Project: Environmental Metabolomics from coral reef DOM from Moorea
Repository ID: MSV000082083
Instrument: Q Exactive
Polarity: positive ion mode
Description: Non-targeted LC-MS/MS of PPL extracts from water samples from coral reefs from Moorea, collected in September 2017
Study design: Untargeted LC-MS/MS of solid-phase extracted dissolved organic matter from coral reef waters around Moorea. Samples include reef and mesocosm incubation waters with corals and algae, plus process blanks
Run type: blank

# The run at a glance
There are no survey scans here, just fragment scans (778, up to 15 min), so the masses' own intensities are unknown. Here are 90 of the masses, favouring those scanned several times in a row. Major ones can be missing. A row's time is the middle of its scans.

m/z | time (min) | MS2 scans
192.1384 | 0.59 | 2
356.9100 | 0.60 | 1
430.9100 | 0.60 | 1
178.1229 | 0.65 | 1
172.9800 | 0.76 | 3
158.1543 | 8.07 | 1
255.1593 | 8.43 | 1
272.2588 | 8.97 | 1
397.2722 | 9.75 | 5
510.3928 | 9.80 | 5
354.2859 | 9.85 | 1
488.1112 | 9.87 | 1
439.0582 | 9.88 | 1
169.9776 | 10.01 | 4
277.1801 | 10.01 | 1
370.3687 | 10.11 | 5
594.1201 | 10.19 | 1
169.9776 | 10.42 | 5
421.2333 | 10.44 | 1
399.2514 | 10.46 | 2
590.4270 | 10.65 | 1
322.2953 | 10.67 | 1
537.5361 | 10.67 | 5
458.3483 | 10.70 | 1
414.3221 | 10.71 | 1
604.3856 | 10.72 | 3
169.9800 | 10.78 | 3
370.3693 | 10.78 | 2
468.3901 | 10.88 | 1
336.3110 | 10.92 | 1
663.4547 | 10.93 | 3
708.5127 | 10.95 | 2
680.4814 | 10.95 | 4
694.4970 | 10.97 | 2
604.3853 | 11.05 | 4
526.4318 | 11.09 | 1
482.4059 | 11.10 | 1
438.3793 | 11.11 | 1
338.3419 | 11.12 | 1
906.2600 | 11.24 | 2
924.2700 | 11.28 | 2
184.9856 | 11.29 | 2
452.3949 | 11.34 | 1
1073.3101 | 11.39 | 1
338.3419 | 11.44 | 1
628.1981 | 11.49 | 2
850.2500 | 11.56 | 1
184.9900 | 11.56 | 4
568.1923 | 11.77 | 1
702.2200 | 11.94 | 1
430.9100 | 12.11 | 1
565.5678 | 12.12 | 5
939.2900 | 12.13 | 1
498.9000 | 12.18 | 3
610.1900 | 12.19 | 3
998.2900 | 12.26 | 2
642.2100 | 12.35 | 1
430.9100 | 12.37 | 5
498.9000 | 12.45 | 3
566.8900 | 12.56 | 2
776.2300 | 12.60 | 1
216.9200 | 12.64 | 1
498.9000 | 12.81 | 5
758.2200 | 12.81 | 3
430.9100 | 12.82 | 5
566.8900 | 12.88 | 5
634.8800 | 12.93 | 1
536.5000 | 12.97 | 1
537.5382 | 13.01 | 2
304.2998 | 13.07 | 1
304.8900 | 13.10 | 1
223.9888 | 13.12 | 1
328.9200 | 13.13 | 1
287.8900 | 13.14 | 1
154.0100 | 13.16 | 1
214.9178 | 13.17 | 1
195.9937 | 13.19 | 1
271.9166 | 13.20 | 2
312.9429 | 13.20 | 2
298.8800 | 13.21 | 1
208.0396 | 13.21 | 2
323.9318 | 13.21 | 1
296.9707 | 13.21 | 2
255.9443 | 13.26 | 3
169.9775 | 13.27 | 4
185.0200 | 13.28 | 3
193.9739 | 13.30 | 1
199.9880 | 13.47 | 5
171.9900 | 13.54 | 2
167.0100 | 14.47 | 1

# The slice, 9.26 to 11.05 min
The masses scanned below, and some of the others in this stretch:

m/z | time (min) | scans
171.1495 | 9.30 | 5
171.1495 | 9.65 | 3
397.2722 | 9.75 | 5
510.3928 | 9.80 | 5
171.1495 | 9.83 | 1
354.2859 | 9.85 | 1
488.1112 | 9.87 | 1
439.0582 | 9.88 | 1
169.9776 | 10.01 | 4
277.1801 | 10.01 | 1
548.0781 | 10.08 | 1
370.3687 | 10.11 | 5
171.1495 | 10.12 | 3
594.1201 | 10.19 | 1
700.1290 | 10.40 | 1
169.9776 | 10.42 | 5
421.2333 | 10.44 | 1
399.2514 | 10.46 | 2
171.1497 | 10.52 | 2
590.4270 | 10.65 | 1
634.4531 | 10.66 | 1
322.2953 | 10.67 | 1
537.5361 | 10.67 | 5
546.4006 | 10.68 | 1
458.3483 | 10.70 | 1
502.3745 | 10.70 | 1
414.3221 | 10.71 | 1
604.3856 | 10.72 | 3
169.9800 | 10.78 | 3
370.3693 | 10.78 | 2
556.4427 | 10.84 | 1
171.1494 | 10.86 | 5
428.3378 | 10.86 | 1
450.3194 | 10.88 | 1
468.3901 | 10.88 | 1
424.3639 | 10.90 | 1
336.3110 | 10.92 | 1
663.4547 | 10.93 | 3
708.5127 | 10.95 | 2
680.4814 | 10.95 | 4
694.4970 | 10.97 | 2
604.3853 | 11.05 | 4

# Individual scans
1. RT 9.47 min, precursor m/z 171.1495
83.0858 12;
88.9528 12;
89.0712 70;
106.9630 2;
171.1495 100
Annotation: Likely formula C9H18N2O ([M+H]+, ion C9H19N2O+).
Chance of each structure for C9H18N2O [M+H]+: 2-amino-N-cyclohexylpropanamide, CC(N)C(=O)NC1CCCCC1 0.08; 2-(methylamino)-N-(1-methylcyclopentyl)acetamide, CNCC(=O)NC1(C)CCCC1 0.04; 1-Cyclohexyl-3-ethylurea, CCNC(=O)NC1CCCCC1 0.04; something else 0.84
Fragment ions: 83.0858 = C6H11+ (C3H8N2O lost); 89.0712 = C3H9N2O+ (C6H10 lost); 171.1495 = C9H19N2O+ precursor

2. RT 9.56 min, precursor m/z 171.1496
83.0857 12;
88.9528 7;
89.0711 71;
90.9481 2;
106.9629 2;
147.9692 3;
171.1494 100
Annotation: Likely formula C9H18N2O ([M+H]+, ion C9H19N2O+).
Chance of each structure for C9H18N2O [M+H]+: 2-amino-N-cyclohexylpropanamide, CC(N)C(=O)NC1CCCCC1 0.08; 2-(methylamino)-N-(1-methylcyclopentyl)acetamide, CNCC(=O)NC1(C)CCCC1 0.04; 1-Cyclohexyl-3-ethylurea, CCNC(=O)NC1CCCCC1 0.04; something else 0.84
Fragment ions: 83.0857 = C6H11+ (C3H8N2O lost); 89.0711 = C3H9N2O+ (C6H10 lost); 171.1494 = C9H19N2O+ precursor

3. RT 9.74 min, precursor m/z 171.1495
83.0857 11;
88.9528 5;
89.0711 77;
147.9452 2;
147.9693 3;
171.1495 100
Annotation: Likely formula C9H18N2O ([M+H]+, ion C9H19N2O+).
Chance of each structure for C9H18N2O [M+H]+: 2-amino-N-cyclohexylpropanamide, CC(N)C(=O)NC1CCCCC1 0.08; 2-(methylamino)-N-(1-methylcyclopentyl)acetamide, CNCC(=O)NC1(C)CCCC1 0.04; 1-Cyclohexyl-3-ethylurea, CCNC(=O)NC1CCCCC1 0.04; something else 0.84
Fragment ions: 83.0857 = C6H11+ (C3H8N2O lost); 89.0711 = C3H9N2O+ (C6H10 lost); 171.1495 = C9H19N2O+ precursor

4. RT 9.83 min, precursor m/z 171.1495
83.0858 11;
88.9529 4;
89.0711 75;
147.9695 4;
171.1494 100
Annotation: Likely formula C9H18N2O ([M+H]+, ion C9H19N2O+).
Chance of each structure for C9H18N2O [M+H]+: 2-amino-N-cyclohexylpropanamide, CC(N)C(=O)NC1CCCCC1 0.08; 2-(methylamino)-N-(1-methylcyclopentyl)acetamide, CNCC(=O)NC1(C)CCCC1 0.04; 1-Cyclohexyl-3-ethylurea, CCNC(=O)NC1CCCCC1 0.04; something else 0.84
Fragment ions: 83.0858 = C6H11+ (C3H8N2O lost); 89.0711 = C3H9N2O+ (C6H10 lost); 171.1494 = C9H19N2O+ precursor

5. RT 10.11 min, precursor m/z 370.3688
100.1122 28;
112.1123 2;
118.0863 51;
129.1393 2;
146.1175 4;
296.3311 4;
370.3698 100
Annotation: Tentative composition C23H48NO2+.
Chance of each structure for C23H48NO2 [M]+: 1-carboxyethyl-dimethyl-octadecylazanium, CCCCCCCCCCCCCCCCCC[N+](C)(C)C(C)C(=O)O 0.18; (2-methoxy-2-oxoethyl)-dimethyl-octadecylazanium, CCCCCCCCCCCCCCCCCC[N+](C)(C)CC(=O)OC 0.05; something else 0.77
Fragment ions: 100.1122 = C6H14N+; 118.0863 = C5H12NO2+; 146.1175 = C7H16NO2+; 296.3311 = C20H42N+ (C3H6O2 lost); 370.3698 = C23H48NO2+ precursor

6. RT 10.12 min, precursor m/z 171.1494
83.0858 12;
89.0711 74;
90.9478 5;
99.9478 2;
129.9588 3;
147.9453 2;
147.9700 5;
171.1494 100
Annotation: Likely formula C9H18N2O ([M+H]+, ion C9H19N2O+).
Chance of each structure for C9H18N2O [M+H]+: 2-amino-N-cyclohexylpropanamide, CC(N)C(=O)NC1CCCCC1 0.08; 2-(methylamino)-N-(1-methylcyclopentyl)acetamide, CNCC(=O)NC1(C)CCCC1 0.04; 1-Cyclohexyl-3-ethylurea, CCNC(=O)NC1CCCCC1 0.04; something else 0.84
Fragment ions: 83.0858 = C6H11+ (C3H8N2O lost); 89.0711 = C3H9N2O+ (C6H10 lost); 171.1494 = C9H19N2O+ precursor

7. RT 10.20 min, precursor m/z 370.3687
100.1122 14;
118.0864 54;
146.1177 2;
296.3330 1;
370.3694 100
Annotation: Ion formula C23H48NO2+; adduct and structure open.
Fragment ions: 100.1122 = C6H14N+; 118.0864 = C5H12NO2+; 370.3694 = C23H48NO2+ precursor

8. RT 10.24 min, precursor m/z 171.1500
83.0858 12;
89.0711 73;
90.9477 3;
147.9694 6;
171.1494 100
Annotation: Likely formula C9H18N2O ([M+H]+, ion C9H19N2O+).
Chance of each structure for C9H18N2O [M+H]+: 2-amino-N-cyclohexylpropanamide, CC(N)C(=O)NC1CCCCC1 0.08; 2-(methylamino)-N-(1-methylcyclopentyl)acetamide, CNCC(=O)NC1(C)CCCC1 0.04; 1-Cyclohexyl-3-ethylurea, CCNC(=O)NC1CCCCC1 0.04; something else 0.84
Fragment ions: 83.0858 = C6H11+ (C3H8N2O lost); 89.0711 = C3H9N2O+ (C6H10 lost); 171.1494 = C9H19N2O+ precursor

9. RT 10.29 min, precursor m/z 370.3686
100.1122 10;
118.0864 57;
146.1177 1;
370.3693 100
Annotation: Ion formula C23H48NO2+; adduct and structure open.
Fragment ions: 100.1122 = C6H14N+; 118.0864 = C5H12NO2+; 370.3693 = C23H48NO2+ precursor

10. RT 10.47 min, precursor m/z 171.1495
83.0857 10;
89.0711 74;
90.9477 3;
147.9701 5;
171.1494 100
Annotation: Likely formula C9H18N2O ([M+H]+, ion C9H19N2O+).
Chance of each structure for C9H18N2O [M+H]+: 2-amino-N-cyclohexylpropanamide, CC(N)C(=O)NC1CCCCC1 0.08; 2-(methylamino)-N-(1-methylcyclopentyl)acetamide, CNCC(=O)NC1(C)CCCC1 0.04; 1-Cyclohexyl-3-ethylurea, CCNC(=O)NC1CCCCC1 0.04; something else 0.84
Fragment ions: 83.0857 = C6H11+ (C3H8N2O lost); 89.0711 = C3H9N2O+ (C6H10 lost); 171.1494 = C9H19N2O+ precursor

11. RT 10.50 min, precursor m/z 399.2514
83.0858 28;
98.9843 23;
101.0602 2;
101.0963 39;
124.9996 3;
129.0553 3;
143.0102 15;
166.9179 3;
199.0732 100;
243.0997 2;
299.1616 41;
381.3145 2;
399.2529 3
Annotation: Neutral formula C18H39O7P ([M+H]+); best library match Tri(butoxyethyl)phosphate, SMILES CCCCOCCOP(=O)(OCCOCCCC)OCCOCCCC.
Fragment ions: 83.0858 = C6H11+; 98.9843 = H4O4P+; 101.0963 = C6H13O+ from *CCOCCCC; 124.9996 = C2H6O4P+; 143.0102 = C2H8O5P+; 199.0732 = C6H16O5P+; 243.0997 = C8H20O6P+; 299.1616 = C12H28O6P+ from *OP(=O)(OCCOCCCC)OCCOCCCC; 399.2529 = C18H40O7P+ precursor

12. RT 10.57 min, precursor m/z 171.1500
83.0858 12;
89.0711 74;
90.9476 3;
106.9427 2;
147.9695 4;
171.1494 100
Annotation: Likely formula C9H18N2O ([M+H]+, ion C9H19N2O+).
Chance of each structure for C9H18N2O [M+H]+: 2-amino-N-cyclohexylpropanamide, CC(N)C(=O)NC1CCCCC1 0.08; 2-(methylamino)-N-(1-methylcyclopentyl)acetamide, CNCC(=O)NC1(C)CCCC1 0.04; 1-Cyclohexyl-3-ethylurea, CCNC(=O)NC1CCCCC1 0.04; something else 0.84
Fragment ions: 83.0858 = C6H11+ (C3H8N2O lost); 89.0711 = C3H9N2O+ (C6H10 lost); 171.1494 = C9H19N2O+ precursor

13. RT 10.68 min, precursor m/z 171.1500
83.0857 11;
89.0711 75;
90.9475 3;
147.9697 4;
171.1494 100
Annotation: Likely formula C9H18N2O ([M+H]+, ion C9H19N2O+).
Fragment ions: 83.0857 = C6H11+ (C3H8N2O lost); 89.0711 = C3H9N2O+ (C6H10 lost); 171.1494 = C9H19N2O+ precursor

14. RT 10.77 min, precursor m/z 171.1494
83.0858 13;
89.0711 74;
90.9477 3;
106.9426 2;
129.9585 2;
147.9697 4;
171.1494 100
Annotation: Likely formula C9H18N2O ([M+H]+, ion C9H19N2O+).
Chance of each structure for C9H18N2O [M+H]+: 2-amino-N-cyclohexylpropanamide, CC(N)C(=O)NC1CCCCC1 0.08; 2-(methylamino)-N-(1-methylcyclopentyl)acetamide, CNCC(=O)NC1(C)CCCC1 0.04; 1-Cyclohexyl-3-ethylurea, CCNC(=O)NC1CCCCC1 0.04; something else 0.84
Fragment ions: 83.0858 = C6H11+ (C3H8N2O lost); 89.0711 = C3H9N2O+ (C6H10 lost); 171.1494 = C9H19N2O+ precursor

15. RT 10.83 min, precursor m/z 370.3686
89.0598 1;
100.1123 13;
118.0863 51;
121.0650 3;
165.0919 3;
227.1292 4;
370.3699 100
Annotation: Ion formula C23H48NO2+; adduct and structure open.
Fragment ions: 100.1123 = C6H14N+; 118.0863 = C5H12NO2+; 370.3699 = C23H48NO2+ precursor

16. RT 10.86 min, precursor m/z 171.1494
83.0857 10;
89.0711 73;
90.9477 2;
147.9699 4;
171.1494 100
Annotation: Likely formula C9H18N2O ([M+H]+, ion C9H19N2O+).
Chance of each structure for C9H18N2O [M+H]+: 2-amino-N-cyclohexylpropanamide, CC(N)C(=O)NC1CCCCC1 0.08; 2-(methylamino)-N-(1-methylcyclopentyl)acetamide, CNCC(=O)NC1(C)CCCC1 0.04; 1-Cyclohexyl-3-ethylurea, CCNC(=O)NC1CCCCC1 0.04; something else 0.84
Fragment ions: 83.0857 = C6H11+ (C3H8N2O lost); 89.0711 = C3H9N2O+ (C6H10 lost); 171.1494 = C9H19N2O+ precursor

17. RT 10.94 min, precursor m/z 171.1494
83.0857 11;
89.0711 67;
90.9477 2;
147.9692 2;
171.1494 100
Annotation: Likely formula C9H18N2O ([M+H]+, ion C9H19N2O+).
Chance of each structure for C9H18N2O [M+H]+: 2-amino-N-cyclohexylpropanamide, CC(N)C(=O)NC1CCCCC1 0.08; 2-(methylamino)-N-(1-methylcyclopentyl)acetamide, CNCC(=O)NC1(C)CCCC1 0.04; 1-Cyclohexyl-3-ethylurea, CCNC(=O)NC1CCCCC1 0.04; something else 0.84
Fragment ions: 83.0857 = C6H11+ (C3H8N2O lost); 89.0711 = C3H9N2O+ (C6H10 lost); 171.1494 = C9H19N2O+ precursor

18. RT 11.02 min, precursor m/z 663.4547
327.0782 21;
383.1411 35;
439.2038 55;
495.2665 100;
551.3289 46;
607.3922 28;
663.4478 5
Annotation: C42H63O4P, seen as [M+H]+. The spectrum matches Tris(2,4-di-tert-butylphenyl)phosphate, CC(C)(C)c1ccc(OP(=O)(Oc2ccc(C(C)(C)C)cc2C(C)(C)C)Oc2ccc(C(C)(C)C)cc2C(C)(C)C)c(C(C)(C)C)c1 (MSI level 2).
Fragment ions: 383.1411 = C22H24O4P+; 439.2038 = C26H32O4P+; 495.2665 = C30H40O4P+; 551.3289 = C34H48O4P+; 607.3922 = C38H56O4P+ (C4H8 lost); 663.4478 = C42H64O4P+ precursor

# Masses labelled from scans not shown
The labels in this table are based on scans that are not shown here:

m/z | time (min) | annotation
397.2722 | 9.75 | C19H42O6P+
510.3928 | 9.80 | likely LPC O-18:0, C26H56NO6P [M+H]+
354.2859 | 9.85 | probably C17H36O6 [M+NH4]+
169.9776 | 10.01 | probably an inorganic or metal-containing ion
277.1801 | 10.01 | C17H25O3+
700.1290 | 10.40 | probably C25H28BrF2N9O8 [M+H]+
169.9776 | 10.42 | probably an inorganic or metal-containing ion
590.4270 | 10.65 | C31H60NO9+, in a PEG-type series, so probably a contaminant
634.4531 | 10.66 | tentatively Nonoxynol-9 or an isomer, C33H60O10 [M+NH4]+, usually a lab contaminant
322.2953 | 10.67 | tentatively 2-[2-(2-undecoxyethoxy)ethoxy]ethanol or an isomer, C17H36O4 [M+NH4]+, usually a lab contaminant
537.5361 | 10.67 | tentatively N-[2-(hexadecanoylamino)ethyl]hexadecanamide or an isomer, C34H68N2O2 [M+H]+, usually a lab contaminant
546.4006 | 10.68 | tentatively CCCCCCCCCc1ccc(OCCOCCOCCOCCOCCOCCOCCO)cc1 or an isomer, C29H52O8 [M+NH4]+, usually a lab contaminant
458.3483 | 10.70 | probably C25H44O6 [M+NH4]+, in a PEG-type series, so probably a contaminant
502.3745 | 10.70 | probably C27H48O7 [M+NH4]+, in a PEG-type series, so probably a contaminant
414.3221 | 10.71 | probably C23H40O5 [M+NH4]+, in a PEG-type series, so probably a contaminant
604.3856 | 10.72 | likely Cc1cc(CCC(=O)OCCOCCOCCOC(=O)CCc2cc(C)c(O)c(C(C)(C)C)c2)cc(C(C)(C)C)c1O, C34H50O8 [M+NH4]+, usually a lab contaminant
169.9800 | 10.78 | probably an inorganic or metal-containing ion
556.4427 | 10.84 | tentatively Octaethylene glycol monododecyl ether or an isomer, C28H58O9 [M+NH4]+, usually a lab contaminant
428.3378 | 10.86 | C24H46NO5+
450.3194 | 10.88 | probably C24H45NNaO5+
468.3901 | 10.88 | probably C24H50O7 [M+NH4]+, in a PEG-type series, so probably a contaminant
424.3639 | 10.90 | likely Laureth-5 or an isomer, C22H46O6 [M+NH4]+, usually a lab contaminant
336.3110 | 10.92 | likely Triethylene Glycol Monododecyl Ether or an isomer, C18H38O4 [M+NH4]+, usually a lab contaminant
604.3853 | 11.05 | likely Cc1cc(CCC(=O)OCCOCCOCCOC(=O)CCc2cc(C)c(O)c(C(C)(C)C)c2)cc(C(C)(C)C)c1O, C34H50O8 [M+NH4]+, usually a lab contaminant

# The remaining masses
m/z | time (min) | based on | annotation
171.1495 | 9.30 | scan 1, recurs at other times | probably C9H18N2O [M+H]+ (perhaps background, or a peak's tail)
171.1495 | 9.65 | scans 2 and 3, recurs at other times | probably C9H18N2O [M+H]+ (perhaps background, or a peak's tail)
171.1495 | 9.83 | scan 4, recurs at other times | probably C9H18N2O [M+H]+ (perhaps background, or a peak's tail)
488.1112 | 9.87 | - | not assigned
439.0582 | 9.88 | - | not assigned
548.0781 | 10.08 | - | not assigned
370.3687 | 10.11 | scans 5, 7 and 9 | tentatively C23H48NO2+
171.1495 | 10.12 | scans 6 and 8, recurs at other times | probably C9H18N2O [M+H]+ (perhaps background, or a peak's tail)
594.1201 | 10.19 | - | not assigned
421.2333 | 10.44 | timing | probably [M+Na]+ of the molecule that gives 399.2514 (putatively Tri(butoxyethyl)phosphate), usually a lab contaminant
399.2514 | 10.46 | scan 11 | putatively Tri(butoxyethyl)phosphate, C18H39O7P [M+H]+, usually a lab contaminant
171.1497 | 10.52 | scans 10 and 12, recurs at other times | probably C9H18N2O [M+H]+ (perhaps background, or a peak's tail)
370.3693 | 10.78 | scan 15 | C23H48NO2+
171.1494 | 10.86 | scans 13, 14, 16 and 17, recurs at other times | probably C9H18N2O [M+H]+ (perhaps background, or a peak's tail)
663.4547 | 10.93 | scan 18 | putatively Tris(2,4-di-tert-butylphenyl)phosphate, C42H63O4P [M+H]+, usually a lab contaminant
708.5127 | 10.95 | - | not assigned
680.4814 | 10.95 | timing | probably [M+NH4]+ of the molecule that gives 663.4547 (putatively Tris(2,4-di-tert-butylphenyl)phosphate), usually a lab contaminant
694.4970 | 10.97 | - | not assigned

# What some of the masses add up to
- At 10.46 min, 2 masses probably come from one molecule, putatively Tri(butoxyethyl)phosphate (C18H39O7P), usually a lab contaminant: 399.2514 [M+H]+ and 421.2333 [M+Na]+.
- At 10.93 min, 2 masses probably come from one molecule, putatively Tris(2,4-di-tert-butylphenyl)phosphate (C42H63O4P), usually a lab contaminant: 663.4547 [M+H]+ and 680.4814 [M+NH4]+.